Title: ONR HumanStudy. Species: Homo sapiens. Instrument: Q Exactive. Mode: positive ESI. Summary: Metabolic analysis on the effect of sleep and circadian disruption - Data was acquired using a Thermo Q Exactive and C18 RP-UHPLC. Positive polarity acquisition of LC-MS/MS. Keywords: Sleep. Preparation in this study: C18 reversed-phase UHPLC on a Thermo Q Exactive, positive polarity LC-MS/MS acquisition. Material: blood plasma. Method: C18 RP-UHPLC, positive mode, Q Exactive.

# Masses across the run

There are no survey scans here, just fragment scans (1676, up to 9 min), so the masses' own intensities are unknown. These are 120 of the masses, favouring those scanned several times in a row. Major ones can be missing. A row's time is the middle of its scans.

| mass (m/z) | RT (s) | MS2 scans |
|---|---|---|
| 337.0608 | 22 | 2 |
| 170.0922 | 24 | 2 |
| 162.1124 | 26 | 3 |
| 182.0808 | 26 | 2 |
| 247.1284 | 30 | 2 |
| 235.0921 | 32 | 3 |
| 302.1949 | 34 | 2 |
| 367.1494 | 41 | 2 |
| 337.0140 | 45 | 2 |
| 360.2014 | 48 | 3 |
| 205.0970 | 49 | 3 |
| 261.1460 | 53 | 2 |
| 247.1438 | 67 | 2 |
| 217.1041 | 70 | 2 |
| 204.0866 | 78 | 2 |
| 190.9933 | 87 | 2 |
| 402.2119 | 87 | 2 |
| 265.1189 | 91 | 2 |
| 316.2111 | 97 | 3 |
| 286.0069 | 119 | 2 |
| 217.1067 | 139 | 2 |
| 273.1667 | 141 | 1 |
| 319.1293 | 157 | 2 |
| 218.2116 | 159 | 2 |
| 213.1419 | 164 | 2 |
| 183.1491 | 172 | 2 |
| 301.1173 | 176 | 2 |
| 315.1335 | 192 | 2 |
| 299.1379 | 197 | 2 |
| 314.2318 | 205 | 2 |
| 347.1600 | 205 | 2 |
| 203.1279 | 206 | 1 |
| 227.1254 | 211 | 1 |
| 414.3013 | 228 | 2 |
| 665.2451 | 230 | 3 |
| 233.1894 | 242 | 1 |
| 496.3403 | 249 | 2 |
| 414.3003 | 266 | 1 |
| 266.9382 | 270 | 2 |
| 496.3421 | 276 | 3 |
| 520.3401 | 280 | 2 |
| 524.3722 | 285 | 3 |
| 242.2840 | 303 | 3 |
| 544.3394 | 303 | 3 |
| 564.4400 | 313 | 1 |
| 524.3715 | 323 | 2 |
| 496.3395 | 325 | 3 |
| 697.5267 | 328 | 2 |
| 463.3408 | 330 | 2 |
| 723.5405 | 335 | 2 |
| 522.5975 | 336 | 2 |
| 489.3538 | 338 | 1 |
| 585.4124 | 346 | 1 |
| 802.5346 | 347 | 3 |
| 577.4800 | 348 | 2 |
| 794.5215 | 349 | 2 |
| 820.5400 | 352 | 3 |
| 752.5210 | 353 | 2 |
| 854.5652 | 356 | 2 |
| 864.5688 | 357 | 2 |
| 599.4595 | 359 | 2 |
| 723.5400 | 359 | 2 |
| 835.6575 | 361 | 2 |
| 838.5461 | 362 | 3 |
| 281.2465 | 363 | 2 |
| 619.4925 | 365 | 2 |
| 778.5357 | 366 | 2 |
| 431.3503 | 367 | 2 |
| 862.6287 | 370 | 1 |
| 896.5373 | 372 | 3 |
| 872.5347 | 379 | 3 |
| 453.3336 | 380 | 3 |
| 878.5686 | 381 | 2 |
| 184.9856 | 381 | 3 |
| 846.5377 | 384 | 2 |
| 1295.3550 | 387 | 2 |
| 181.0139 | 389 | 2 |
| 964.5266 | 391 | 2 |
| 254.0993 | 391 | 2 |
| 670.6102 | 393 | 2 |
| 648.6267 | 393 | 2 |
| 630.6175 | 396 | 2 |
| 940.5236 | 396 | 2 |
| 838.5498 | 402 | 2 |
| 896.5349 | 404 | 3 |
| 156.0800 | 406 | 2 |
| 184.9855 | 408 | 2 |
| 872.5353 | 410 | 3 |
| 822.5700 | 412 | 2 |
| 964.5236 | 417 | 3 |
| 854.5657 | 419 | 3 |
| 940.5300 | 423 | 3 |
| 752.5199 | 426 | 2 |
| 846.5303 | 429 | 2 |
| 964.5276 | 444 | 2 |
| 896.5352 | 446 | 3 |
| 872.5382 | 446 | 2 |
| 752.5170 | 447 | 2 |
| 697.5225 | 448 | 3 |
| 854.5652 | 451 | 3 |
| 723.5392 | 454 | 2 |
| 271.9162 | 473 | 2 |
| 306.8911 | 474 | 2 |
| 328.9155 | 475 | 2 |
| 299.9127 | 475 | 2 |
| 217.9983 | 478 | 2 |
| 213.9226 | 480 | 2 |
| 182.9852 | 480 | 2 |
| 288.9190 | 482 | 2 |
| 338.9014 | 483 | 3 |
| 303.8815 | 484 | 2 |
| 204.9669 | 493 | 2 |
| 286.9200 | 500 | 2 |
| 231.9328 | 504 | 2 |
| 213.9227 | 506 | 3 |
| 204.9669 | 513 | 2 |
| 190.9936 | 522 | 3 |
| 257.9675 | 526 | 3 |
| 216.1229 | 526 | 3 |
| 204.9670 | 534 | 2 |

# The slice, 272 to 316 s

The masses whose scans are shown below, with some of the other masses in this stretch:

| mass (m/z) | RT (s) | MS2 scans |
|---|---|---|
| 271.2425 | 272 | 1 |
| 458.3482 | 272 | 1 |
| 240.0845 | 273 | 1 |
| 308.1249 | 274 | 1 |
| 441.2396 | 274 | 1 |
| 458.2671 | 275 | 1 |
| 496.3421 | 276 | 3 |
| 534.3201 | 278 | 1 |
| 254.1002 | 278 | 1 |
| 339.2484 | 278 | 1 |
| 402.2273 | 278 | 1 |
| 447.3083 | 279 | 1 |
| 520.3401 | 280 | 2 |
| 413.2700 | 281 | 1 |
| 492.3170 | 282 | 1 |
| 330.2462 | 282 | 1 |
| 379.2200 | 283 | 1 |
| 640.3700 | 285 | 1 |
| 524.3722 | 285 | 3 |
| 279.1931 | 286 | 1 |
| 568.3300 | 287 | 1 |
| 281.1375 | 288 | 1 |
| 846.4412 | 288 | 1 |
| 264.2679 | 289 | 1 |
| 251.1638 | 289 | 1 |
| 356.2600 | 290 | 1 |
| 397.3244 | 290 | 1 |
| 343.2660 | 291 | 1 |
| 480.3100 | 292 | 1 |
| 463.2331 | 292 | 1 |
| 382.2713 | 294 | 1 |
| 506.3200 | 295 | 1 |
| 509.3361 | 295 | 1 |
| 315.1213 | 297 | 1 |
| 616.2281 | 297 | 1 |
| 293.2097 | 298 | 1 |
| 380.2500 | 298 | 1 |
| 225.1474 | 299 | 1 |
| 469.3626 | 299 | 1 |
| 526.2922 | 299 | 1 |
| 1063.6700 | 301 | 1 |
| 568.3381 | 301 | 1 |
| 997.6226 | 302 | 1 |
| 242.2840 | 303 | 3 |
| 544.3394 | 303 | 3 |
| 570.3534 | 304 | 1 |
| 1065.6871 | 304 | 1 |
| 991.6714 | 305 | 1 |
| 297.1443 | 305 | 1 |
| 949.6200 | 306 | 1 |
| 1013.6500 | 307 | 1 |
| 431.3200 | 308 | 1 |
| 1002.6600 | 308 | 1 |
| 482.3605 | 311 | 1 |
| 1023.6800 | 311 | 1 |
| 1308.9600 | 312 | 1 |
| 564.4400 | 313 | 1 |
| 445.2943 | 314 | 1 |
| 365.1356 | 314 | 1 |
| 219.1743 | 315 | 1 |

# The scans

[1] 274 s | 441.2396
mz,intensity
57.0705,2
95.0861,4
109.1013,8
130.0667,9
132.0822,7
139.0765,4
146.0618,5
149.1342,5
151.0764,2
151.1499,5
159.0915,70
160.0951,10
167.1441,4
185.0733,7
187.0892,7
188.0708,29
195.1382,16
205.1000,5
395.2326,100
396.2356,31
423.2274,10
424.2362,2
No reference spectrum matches. Formula: undetermined. Neutral losses: CH2O2 to 395.2326. Fragments with one fitting formula: 159.0915 C10H11N2+, 109.1013 C8H13+.

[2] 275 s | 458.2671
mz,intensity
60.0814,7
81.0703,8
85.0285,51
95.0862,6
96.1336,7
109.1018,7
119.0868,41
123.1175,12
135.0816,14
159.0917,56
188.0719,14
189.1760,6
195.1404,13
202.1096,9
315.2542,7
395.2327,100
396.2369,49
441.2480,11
Ion formula probably C22H40N3O5S+. A better scan would help confirm this.

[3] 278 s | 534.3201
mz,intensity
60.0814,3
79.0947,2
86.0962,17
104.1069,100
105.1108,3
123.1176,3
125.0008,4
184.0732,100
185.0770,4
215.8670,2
Probably PC 18:2, C26H48NO8P, as [M+H]+.
Annotated peaks:
184.0732 = C5H15NO4P+
104.1069 = C5H14NO+
86.0962 = C5H12N+

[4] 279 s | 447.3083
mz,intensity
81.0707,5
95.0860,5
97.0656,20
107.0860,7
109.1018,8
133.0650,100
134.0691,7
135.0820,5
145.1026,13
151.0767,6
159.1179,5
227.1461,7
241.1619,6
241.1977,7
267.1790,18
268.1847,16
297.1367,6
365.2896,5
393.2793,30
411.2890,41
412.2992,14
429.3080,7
Tentatively 7alpha,12alpha-dihydroxy-3-oxocholest-4-en-27-oic acid, CC(CCCC(C)C1CCC2C3C(O)CC4=CC(=O)CCC4(C)C3CC(O)C12C)C(=O)O (C27H42O5, [M+H]+). A better scan would help confirm this.
Annotated peaks:
412.2992 = C27H40O3+•
411.2890 = C27H39O3+ (2 H2O lost)
393.2793 = C27H37O2+ (3 H2O lost)
159.1179 = C12H15+
133.0650 = C9H9O+
109.1018 = C8H13+
107.0860 = C8H11+
97.0656 = C6H9O+
95.0860 = C7H11+
81.0707 = C6H9+
Chance of each structure for C27H42O5 [M+H]+:
7alpha,12alpha-dihydroxy-3-oxocholest-4-en-27-oic acid, CC(CCCC(C)C1CCC2C3C(O)CC4=CC(=O)CCC4(C)C3CC(O)C12C)C(=O)O 58%
CC(CCC(=O)C(C)(C)O)C1CCC2C3C(O)CC4=CC(=O)CCC4(C)C3CC(O)C12C 4%
other 38%

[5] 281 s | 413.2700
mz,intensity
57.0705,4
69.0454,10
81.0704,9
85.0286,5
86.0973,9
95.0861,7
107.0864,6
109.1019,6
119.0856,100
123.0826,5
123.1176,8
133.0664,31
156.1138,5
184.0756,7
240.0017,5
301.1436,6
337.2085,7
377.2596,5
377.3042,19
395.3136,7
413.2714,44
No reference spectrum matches. Formula: undetermined. Fragments with one fitting formula: 123.1176 C9H15+, 119.0856 C9H11+, 109.1019 C8H13+, 107.0864 C8H11+, 95.0861 C7H11+, 86.0973 C5H12N+, 85.0286 C4H5O2+, 81.0704 C6H9+, 69.0454 C3H5N2+.

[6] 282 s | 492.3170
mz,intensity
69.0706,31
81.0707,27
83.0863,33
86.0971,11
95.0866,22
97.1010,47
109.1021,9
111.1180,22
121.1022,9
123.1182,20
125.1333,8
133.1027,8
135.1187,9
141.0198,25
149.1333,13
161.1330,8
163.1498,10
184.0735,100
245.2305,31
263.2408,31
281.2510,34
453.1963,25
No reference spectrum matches. Formula: undetermined. Fragments with one fitting formula: 161.1330 C12H17+, 149.1333 C11H17+, 125.1333 C9H17+, 121.1022 C9H13+, 109.1021 C8H13+, 97.1010 C7H13+, 95.0866 C7H11+, 86.0971 C5H12N+, 83.0863 C6H11+, 81.0707 C6H9+, 69.0706 C5H9+.

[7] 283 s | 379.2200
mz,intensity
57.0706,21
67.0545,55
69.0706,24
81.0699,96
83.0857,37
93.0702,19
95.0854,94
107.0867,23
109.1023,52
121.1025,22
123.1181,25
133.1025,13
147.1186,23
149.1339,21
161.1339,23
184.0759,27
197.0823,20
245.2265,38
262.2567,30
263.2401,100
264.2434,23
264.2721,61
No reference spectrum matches. Formula: undetermined. Fragments with one fitting formula: 109.1023 C8H13+, 107.0867 C8H11+, 95.0854 C7H11+, 93.0702 C7H9+, 83.0857 C6H11+, 81.0699 C6H9+, 69.0706 C5H9+, 67.0545 C5H7+, 57.0706 C4H9+.

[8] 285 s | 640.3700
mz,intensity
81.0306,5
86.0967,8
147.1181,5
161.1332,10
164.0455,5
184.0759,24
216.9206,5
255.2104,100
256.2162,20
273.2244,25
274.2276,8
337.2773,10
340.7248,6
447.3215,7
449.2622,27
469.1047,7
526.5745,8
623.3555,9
Ion formula probably C33H54NO11+. Another ion of the same compound would help confirm this.
Annotated peaks:
337.2773 = C24H35N+•
255.2104 = C19H27+
184.0759 = C12H10NO+
161.1332 = C12H17+

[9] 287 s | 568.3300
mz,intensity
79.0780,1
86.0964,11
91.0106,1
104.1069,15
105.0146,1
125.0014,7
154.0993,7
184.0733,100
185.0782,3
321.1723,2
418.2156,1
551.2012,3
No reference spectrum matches. Formula: undetermined. Fragments with one fitting formula: 104.1069 C5H14NO+, 86.0964 C5H12N+.

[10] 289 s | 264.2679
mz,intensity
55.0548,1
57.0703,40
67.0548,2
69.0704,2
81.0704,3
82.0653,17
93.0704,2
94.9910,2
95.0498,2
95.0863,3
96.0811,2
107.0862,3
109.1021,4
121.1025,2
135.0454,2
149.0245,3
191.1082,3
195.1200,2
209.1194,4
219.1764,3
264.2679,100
Ion formula C18H34N+; adduct and structure open. A better scan would help confirm this.
Annotated peaks:
264.2679 = C18H34N+ (precursor)
109.1021 = C8H13+
107.0862 = C8H11+
96.0811 = C6H10N+
95.0863 = C7H11+
93.0704 = C7H9+
82.0653 = C5H8N+
81.0704 = C6H9+
69.0704 = C5H9+
67.0548 = C5H7+
57.0703 = C4H9+

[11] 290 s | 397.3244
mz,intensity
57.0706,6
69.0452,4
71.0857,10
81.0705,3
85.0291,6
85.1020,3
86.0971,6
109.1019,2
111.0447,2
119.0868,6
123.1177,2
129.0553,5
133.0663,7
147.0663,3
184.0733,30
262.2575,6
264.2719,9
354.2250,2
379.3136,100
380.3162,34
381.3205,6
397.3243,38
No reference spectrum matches. Formula: undetermined. Neutral losses: H2O to 379.3136. Fragments with one fitting formula: 86.0971 C5H12N+, 85.0291 C4H5O2+, 71.0857 C5H11+, 57.0706 C4H9+.

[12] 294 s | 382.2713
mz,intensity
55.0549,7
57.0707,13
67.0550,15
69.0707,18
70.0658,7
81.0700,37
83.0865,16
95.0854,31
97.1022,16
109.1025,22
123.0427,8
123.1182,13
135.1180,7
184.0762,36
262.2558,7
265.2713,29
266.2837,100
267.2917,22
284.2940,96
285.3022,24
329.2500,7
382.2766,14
Ion formula C18H41NO5P+; adduct and structure open. Class: Sphingolipids.
Annotated peaks:
284.2940 = C18H38NO+ (H3PO4 lost)
135.1180 = C10H15+
97.1022 = C7H13+
95.0854 = C7H11+
83.0865 = C6H11+
81.0700 = C6H9+
70.0658 = C4H8N+
69.0707 = C5H9+
67.0550 = C5H7+
57.0707 = C4H9+
55.0549 = C4H7+

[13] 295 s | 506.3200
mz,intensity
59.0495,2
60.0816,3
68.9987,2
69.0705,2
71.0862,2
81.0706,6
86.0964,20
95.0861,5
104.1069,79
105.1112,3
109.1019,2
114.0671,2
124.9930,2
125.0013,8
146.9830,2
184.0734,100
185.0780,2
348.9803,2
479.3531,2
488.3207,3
Tentatively the lipid LPC 17:2 (C25H48NO7P, [M+H]+). A better scan would help confirm this.
Annotated peaks:
184.0734 = C5H15NO4P+
104.1069 = C5H14NO+
95.0861 = C7H11+
86.0964 = C5H12N+
81.0706 = C6H9+

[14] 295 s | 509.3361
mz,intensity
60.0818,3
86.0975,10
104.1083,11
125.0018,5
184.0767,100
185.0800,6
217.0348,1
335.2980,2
Ion formula C24H50N2O7P+; adduct and structure open. A better scan would help confirm this.
Annotated peaks:
184.0767 = C12H10NO+
86.0975 = C5H12N+
Chance of each structure for C24H49N2O7P [M+H]+:
CCCCCCCCCCCCCCCC(=O)NC(COP(=O)([O-])OCC[N+](C)(C)C)C(=O)O 11%
other 89%

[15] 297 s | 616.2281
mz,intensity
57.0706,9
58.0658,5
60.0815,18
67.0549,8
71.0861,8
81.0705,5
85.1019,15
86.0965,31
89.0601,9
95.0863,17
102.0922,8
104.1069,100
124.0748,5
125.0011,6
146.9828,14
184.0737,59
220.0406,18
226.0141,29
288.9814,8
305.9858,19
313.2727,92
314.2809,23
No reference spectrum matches. Formula: undetermined. Fragments with one fitting formula: 104.1069 C5H14NO+, 102.0922 C5H12NO+, 95.0863 C7H11+, 89.0601 C4H9O2+, 86.0965 C5H12N+, 85.1019 C6H13+, 81.0705 C6H9+, 71.0861 C5H11+, 67.0549 C5H7+, 60.0815 C3H10N+, 58.0658 C3H8N+, 57.0706 C4H9+.

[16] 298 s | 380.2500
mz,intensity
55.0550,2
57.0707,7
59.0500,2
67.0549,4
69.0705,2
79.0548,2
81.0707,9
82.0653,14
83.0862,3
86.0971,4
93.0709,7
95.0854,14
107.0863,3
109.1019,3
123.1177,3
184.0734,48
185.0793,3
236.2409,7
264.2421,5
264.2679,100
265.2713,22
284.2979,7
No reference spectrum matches. Formula: undetermined. Fragments with one fitting formula: 95.0854 C7H11+, 93.0709 C7H9+, 82.0653 C5H8N+, 81.0707 C6H9+, 57.0707 C4H9+.

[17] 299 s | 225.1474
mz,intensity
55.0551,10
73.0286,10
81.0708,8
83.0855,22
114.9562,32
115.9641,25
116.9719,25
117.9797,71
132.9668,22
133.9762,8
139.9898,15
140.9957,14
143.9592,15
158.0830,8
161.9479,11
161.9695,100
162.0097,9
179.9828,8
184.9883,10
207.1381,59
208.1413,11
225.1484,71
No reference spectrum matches. Formula: undetermined. Neutral losses: H2O to 207.1381. Fragments with one fitting formula: 83.0855 C6H11+, 81.0708 C6H9+, 73.0286 C3H5O2+, 55.0551 C4H7+.

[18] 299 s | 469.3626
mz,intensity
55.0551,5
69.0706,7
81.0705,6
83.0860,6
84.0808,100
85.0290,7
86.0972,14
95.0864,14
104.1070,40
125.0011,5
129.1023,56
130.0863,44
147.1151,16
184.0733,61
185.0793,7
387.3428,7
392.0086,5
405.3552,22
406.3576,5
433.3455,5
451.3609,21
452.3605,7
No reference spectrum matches. Formula: undetermined. Fragments with one fitting formula: 104.1070 C5H14NO+, 95.0864 C7H11+, 86.0972 C5H12N+, 85.0290 C4H5O2+, 84.0808 C5H10N+, 83.0860 C6H11+, 81.0705 C6H9+, 69.0706 C5H9+.

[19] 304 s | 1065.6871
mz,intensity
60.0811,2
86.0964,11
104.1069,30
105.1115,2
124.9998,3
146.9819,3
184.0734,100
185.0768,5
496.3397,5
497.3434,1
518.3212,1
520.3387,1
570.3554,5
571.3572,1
Probably LPC 18:1, C26H52NO7P, as [2M+Na]+. Another ion of the same compound would help confirm this.
Annotated peaks:
104.1069 = C5H14NO+
86.0964 = C5H12N+

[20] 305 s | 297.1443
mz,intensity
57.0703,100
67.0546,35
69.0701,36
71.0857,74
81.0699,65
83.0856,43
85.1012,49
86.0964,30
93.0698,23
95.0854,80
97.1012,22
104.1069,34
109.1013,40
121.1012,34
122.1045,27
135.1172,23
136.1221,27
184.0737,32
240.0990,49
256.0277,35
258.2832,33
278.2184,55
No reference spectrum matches. Tentative formulas, best first: C14H21N2O5+ 0.17. Fragments with one fitting formula: 135.1172 C10H15+, 121.1012 C9H13+, 109.1013 C8H13+, 104.1069 C5H14NO+, 97.1012 C7H13+, 95.0854 C7H11+, 93.0698 C7H9+, 86.0964 C5H12N+, 85.1012 C6H13+, 83.0856 C6H11+, 81.0699 C6H9+, 71.0857 C5H11+, 69.0701 C5H9+, 67.0546 C5H7+, 57.0703 C4H9+.

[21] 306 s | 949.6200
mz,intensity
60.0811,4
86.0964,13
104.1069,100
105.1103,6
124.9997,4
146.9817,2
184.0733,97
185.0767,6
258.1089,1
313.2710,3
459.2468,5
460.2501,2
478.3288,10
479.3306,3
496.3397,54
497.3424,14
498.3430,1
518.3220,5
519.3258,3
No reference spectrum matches. Formula: undetermined. Fragments with one fitting formula: 104.1069 C5H14NO+, 86.0964 C5H12N+.

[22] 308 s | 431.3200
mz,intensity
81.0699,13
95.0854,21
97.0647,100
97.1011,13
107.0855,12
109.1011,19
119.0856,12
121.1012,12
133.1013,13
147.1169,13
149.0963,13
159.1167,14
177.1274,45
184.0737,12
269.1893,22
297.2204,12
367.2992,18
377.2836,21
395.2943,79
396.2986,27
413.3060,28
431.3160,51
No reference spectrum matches. Formula: undetermined. Fragments with one fitting formula: 159.1167 C12H15+, 147.1169 C11H15+, 133.1013 C10H13+, 121.1012 C9H13+, 119.0856 C9H11+, 109.1011 C8H13+, 107.0855 C8H11+, 97.1011 C7H13+, 95.0854 C7H11+, 81.0699 C6H9+.

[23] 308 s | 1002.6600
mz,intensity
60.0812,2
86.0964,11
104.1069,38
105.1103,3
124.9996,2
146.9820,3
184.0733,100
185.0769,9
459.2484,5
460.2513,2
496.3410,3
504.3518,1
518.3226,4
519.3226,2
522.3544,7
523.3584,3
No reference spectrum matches. Formula: undetermined. Fragments with one fitting formula: 104.1069 C5H14NO+, 86.0964 C5H12N+.

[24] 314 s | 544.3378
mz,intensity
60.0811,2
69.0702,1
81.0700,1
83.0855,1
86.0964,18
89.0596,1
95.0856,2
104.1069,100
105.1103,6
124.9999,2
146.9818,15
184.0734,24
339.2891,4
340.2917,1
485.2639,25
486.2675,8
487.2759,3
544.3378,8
Elutes with scan 19, and together they fit one molecule, C26H52NO7P, as [2M+Na]+ there and [M+Na]+ here. Lipid LPC 18:1 (C26H52NO7P, [M+Na]+), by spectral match. Double-bond position and branching are not determined. Class: lysophosphatidylcholine.
Annotated peaks:
544.3378 = C26H52NNaO7P+ (precursor)
485.2639 = C23H43NaO7P+ (C3H9N lost)
146.9818 = C2H5NaO4P+
104.1069 = C5H14NO+
95.0856 = C7H11+
86.0964 = C5H12N+
83.0855 = C6H11+
81.0700 = C6H9+

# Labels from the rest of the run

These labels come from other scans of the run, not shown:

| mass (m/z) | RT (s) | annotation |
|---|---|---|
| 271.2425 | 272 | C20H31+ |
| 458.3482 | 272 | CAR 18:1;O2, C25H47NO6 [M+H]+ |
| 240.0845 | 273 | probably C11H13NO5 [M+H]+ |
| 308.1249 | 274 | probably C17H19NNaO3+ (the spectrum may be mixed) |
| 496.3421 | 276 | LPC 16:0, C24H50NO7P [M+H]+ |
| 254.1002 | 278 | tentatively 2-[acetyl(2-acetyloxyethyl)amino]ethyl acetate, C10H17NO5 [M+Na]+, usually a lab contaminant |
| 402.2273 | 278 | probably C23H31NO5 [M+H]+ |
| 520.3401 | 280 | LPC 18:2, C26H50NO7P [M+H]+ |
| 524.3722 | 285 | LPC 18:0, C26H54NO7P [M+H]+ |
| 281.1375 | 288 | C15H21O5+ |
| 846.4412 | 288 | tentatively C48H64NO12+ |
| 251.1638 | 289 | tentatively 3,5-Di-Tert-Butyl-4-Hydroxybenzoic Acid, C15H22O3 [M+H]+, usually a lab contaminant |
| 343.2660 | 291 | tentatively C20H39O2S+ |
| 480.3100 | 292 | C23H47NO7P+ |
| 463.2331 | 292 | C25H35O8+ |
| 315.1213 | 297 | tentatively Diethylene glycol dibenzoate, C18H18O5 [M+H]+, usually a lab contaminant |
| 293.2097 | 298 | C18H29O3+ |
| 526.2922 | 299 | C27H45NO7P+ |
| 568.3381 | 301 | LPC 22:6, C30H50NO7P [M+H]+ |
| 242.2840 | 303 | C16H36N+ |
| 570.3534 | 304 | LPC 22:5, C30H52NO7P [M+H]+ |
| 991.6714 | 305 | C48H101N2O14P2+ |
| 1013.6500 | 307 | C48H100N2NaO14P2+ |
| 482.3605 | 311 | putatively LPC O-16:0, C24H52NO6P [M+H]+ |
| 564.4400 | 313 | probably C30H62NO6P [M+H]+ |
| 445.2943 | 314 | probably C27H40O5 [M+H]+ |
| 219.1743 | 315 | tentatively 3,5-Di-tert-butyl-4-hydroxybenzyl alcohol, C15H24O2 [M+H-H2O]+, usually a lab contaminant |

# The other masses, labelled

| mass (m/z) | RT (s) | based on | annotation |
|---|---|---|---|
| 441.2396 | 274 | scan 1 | unlabelled |
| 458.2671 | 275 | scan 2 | tentatively C22H40N3O5S+ |
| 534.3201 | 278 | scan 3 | likely PC 18:2, C26H48NO8P [M+H]+ |
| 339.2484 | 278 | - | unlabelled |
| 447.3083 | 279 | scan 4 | tentatively 7alpha,12alpha-dihydroxy-3-oxocholest-4-en-27-oic acid, C27H42O5 [M+H]+ |
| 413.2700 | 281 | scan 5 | unlabelled |
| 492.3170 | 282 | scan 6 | unlabelled |
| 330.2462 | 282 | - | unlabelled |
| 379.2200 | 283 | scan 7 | unlabelled |
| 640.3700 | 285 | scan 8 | tentatively C33H54NO11+ |
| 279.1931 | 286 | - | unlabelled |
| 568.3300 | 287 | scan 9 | unlabelled |
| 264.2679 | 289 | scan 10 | probably C18H34N+ |
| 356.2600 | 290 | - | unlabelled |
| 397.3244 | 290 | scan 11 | unlabelled |
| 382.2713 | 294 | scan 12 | C18H41NO5P+ |
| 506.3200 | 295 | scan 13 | tentatively LPC 17:2, C25H48NO7P [M+H]+ |
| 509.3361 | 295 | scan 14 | probably C24H50N2O7P+ |
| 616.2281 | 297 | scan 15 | unlabelled |
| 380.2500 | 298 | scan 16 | unlabelled |
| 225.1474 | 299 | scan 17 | unlabelled |
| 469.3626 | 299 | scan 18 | unlabelled |
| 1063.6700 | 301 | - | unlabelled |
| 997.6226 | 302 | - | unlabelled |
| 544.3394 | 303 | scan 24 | putatively LPC 18:1, C26H52NO7P [M+Na]+ |
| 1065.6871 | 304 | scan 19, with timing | probably [2M+Na]+ of the molecule that gives 544.3394 (putatively LPC 18:1) |
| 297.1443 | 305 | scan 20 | unlabelled |
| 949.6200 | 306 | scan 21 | unlabelled |
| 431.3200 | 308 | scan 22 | unlabelled |
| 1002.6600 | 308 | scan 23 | unlabelled |
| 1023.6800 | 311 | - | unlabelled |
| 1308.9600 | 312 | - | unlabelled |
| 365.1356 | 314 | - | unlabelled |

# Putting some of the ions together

- At 303 s, 2 masses probably come from one molecule, putatively LPC 18:1 (C26H52NO7P): 544.3394 [M+Na]+ and 1065.6871 [2M+Na]+.